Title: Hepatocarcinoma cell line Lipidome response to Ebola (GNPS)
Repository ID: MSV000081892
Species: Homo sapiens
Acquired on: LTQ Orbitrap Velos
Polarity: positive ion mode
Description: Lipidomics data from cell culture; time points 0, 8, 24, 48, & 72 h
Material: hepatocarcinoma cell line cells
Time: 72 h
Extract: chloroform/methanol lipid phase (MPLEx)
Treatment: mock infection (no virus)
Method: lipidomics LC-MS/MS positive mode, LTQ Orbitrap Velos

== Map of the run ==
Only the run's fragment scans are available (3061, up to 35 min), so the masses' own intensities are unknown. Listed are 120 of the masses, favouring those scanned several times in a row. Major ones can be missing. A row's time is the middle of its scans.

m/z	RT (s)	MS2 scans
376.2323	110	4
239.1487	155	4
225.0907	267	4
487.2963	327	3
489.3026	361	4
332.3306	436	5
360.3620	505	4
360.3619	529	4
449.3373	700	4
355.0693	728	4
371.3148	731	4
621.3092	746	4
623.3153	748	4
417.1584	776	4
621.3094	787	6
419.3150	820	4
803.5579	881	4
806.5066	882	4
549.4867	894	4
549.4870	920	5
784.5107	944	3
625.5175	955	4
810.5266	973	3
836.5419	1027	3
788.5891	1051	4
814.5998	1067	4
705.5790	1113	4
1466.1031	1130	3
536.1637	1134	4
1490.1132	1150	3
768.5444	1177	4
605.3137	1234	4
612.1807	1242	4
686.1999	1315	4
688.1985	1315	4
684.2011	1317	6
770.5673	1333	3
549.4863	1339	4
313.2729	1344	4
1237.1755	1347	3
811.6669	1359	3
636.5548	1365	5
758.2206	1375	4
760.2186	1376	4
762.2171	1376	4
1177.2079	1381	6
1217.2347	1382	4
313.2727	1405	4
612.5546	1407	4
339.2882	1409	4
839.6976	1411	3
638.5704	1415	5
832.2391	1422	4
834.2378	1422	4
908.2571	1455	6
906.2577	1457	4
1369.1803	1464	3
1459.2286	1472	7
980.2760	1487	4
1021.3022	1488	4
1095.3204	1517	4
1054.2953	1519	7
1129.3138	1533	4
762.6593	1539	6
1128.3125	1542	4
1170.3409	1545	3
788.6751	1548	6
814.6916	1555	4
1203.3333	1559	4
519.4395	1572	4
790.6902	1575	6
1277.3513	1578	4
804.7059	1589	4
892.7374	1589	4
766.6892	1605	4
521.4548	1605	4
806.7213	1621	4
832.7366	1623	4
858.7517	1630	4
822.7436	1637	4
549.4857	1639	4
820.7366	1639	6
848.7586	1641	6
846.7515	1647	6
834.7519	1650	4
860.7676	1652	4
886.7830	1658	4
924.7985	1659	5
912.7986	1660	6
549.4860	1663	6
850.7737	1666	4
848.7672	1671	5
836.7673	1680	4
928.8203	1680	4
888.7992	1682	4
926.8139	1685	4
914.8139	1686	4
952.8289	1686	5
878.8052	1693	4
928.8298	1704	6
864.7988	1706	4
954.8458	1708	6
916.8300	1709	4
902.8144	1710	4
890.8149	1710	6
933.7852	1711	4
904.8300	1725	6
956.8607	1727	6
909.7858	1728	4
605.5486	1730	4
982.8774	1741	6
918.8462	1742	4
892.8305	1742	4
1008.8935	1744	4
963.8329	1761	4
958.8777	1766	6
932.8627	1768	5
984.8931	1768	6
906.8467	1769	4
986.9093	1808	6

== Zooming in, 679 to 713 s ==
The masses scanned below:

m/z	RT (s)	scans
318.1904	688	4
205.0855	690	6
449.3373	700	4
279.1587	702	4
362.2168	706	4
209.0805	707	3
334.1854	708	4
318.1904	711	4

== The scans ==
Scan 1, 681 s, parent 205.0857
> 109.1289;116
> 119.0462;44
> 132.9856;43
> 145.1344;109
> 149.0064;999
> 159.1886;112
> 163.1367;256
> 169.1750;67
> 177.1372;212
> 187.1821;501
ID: Tentative composition C12H13O3+. This scan alone may not settle the call. Some main peaks are unassigned, so the spectrum may be mixed.

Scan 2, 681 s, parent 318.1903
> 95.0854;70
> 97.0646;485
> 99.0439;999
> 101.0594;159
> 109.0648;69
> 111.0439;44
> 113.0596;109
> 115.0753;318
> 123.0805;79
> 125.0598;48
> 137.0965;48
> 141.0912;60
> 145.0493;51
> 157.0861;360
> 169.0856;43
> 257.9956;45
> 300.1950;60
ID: Ion C15H28NO6+, likely [M+NH4]+ of C15H24O6; structure open.
Fragment ions:
- 95.0854 = C7H11+
- 97.0646 = C6H9O+
- 99.0439 = C5H7O2+
- 101.0594 = C5H9O2+
- 109.0648 = C7H9O+
- 111.0439 = C6H7O2+
- 113.0596 = C6H9O2+
- 115.0753 = C6H11O2+
- 123.0805 = C8H11O+
- 125.0598 = C7H9O2+
- 137.0965 = C9H13O+
- 141.0912 = C8H13O2+
- 145.0493 = C6H9O4+
- 157.0861 = C8H13O3+
- 169.0856 = C9H13O3+
Ranked candidates for C15H24O6 [M+NH4]+:
- CC=COC1C(C2COC(C)(C)O2)OC2OC(C)(C)OC21 11%
- not listed 89%

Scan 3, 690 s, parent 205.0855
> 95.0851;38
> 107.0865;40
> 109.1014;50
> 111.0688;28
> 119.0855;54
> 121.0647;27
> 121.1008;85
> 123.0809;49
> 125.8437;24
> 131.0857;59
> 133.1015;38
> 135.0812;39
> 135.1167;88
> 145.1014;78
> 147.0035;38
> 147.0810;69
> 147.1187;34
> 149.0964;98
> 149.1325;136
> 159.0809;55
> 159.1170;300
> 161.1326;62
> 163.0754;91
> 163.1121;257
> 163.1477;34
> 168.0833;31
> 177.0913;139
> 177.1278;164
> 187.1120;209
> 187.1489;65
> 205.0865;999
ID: Tentative composition C12H13O3+. This scan alone may not settle the call.

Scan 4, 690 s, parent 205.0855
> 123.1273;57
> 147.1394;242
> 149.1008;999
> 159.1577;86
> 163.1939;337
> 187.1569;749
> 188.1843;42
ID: Tentative composition C12H13O3+. This scan alone may not settle the call. Some main peaks are unassigned, so the spectrum may be mixed.

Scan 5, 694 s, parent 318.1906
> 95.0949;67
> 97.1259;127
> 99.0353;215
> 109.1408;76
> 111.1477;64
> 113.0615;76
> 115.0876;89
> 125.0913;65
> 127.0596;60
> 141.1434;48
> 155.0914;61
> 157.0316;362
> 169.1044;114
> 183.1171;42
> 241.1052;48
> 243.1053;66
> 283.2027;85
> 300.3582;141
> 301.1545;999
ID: Ion formula C15H28NO6+; adduct and structure open. This scan alone may not settle the call.

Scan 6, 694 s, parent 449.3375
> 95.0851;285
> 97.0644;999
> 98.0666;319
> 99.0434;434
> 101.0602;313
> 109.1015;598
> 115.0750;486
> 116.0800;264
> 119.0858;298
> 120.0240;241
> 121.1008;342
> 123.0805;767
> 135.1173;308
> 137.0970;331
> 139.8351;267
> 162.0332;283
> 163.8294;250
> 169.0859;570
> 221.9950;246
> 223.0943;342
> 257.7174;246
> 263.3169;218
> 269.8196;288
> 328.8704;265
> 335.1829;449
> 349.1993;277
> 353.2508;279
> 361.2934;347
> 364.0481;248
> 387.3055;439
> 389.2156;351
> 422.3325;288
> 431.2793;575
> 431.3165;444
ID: Tentative composition C26H45N2O4+. This scan alone may not settle the call.

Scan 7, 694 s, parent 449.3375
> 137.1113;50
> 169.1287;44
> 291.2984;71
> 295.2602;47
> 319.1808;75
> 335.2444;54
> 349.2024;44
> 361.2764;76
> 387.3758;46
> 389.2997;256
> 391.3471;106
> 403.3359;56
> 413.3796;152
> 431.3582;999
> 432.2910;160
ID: Tentative composition C26H45N2O4+. This scan alone may not settle the call. Some main peaks are unassigned, so the spectrum may be mixed.

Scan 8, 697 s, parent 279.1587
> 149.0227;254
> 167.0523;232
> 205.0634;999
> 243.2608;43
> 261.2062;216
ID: Ion formula C16H23O4+; adduct and structure open. This scan alone may not settle the call. Some main peaks are unassigned, so the spectrum may be mixed.

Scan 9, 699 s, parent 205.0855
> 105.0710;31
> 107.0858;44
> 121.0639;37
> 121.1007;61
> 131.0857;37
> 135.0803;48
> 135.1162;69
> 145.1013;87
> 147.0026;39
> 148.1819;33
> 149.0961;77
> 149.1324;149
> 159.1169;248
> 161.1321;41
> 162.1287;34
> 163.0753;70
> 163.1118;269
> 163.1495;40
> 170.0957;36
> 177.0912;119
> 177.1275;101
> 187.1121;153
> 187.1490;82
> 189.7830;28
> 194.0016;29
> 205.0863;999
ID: Tentative composition C12H13O3+. This scan alone may not settle the call.

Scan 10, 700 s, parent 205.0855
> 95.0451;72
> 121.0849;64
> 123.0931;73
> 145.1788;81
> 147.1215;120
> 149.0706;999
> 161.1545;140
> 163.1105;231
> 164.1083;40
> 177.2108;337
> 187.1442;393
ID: Tentative composition C12H13O3+. This scan alone may not settle the call. Some main peaks are unassigned, so the spectrum may be mixed.

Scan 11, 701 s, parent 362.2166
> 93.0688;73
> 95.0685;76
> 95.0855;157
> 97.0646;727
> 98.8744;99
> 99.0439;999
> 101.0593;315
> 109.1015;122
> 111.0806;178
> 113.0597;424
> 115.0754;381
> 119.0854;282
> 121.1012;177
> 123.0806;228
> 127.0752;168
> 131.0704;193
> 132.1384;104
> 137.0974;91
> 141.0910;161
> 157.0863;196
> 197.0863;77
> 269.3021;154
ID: Ion C17H32NO7+, likely [M+NH4]+ of C17H28O7; structure open.
Fragment ions:
- 95.0855 = C7H11+
- 97.0646 = C6H9O+
- 99.0439 = C5H7O2+
- 101.0593 = C5H9O2+
- 109.1015 = C8H13+
- 111.0806 = C7H11O+
- 113.0597 = C6H9O2+
- 115.0754 = C6H11O2+
- 119.0854 = C9H11+
- 121.1012 = C9H13+
- 123.0806 = C8H11O+
- 127.0752 = C7H11O2+
- 131.0704 = C6H11O3+
- 141.0910 = C8H13O2+
- 157.0863 = C8H13O3+

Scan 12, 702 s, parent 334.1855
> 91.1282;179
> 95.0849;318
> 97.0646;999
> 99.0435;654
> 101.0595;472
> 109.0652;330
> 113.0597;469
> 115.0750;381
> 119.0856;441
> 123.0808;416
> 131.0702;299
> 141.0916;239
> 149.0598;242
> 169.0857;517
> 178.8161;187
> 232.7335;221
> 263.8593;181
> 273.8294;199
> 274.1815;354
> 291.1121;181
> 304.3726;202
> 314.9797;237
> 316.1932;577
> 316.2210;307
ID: Ion C15H28NO7+, likely [M+NH4]+ of C15H24O7; structure open. This scan alone may not settle the call.
Fragment ions:
- 95.0849 = C7H11+
- 97.0646 = C6H9O+
- 99.0435 = C5H7O2+
- 101.0595 = C5H9O2+
- 109.0652 = C7H9O+
- 113.0597 = C6H9O2+
- 115.0750 = C6H11O2+
- 119.0856 = C9H11+
- 123.0808 = C8H11O+
- 131.0702 = C6H11O3+
- 141.0916 = C8H13O2+
- 149.0598 = C9H9O2+
- 169.0857 = C9H13O3+

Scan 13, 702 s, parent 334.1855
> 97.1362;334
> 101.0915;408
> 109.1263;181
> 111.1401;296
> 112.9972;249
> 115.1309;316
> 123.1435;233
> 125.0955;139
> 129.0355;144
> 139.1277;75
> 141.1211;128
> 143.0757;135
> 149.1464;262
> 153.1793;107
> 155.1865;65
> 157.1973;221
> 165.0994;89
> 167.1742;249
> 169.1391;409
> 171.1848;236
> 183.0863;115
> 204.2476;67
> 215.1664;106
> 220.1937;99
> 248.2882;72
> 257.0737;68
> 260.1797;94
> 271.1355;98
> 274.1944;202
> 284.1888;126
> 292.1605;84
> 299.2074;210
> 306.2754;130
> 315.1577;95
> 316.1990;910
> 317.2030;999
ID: Ion formula C15H28NO7+; adduct and structure open. This scan alone may not settle the call. Some main peaks are unassigned, so the spectrum may be mixed.

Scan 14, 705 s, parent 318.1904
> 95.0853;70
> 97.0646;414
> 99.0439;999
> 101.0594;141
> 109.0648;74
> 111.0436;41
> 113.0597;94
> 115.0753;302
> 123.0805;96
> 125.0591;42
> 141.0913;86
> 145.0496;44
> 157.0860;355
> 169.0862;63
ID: Ion C15H28NO6+, likely [M+NH4]+ of C15H24O6; structure open.
Fragment ions:
- 95.0853 = C7H11+
- 97.0646 = C6H9O+
- 99.0439 = C5H7O2+
- 101.0594 = C5H9O2+
- 109.0648 = C7H9O+
- 111.0436 = C6H7O2+
- 113.0597 = C6H9O2+
- 115.0753 = C6H11O2+
- 123.0805 = C8H11O+
- 125.0591 = C7H9O2+
- 141.0913 = C8H13O2+
- 145.0496 = C6H9O4+
- 157.0860 = C8H13O3+
- 169.0862 = C9H13O3+
Ranked candidates for C15H24O6 [M+NH4]+:
- CC=COC1C(C2COC(C)(C)O2)OC2OC(C)(C)OC21 11%
- not listed 89%

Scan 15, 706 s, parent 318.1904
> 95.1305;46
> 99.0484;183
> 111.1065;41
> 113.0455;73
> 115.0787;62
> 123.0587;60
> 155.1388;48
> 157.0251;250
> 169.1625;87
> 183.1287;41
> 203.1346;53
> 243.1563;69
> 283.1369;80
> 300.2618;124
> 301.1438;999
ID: Tentative composition C15H28NO6+. This scan alone may not settle the call. Some main peaks are unassigned, so the spectrum may be mixed.

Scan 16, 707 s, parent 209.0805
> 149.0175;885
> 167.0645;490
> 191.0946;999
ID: Tentative composition C11H13O4+. This scan alone may not settle the call. Some main peaks are unassigned, so the spectrum may be mixed.

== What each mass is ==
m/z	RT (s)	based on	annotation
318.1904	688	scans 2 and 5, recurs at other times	probably C15H24O6 [M+NH4]+ (perhaps background, or a peak's tail)
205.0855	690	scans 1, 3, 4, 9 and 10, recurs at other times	tentatively C12H13O3+ (the spectrum may be mixed) (perhaps background, or a peak's tail)
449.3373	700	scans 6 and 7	tentatively C26H45N2O4+
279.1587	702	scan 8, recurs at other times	probably C16H23O4+ (the spectrum may be mixed) (perhaps background, or a peak's tail)
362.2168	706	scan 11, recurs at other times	probably C17H28O7 [M+NH4]+ (perhaps background, or a peak's tail)
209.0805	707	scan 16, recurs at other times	tentatively C11H13O4+ (the spectrum may be mixed) (perhaps background, or a peak's tail)
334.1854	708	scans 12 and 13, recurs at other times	probably C15H24O7 [M+NH4]+ (perhaps background, or a peak's tail)
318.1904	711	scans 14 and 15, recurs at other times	probably C15H24O6 [M+NH4]+ (perhaps background, or a peak's tail)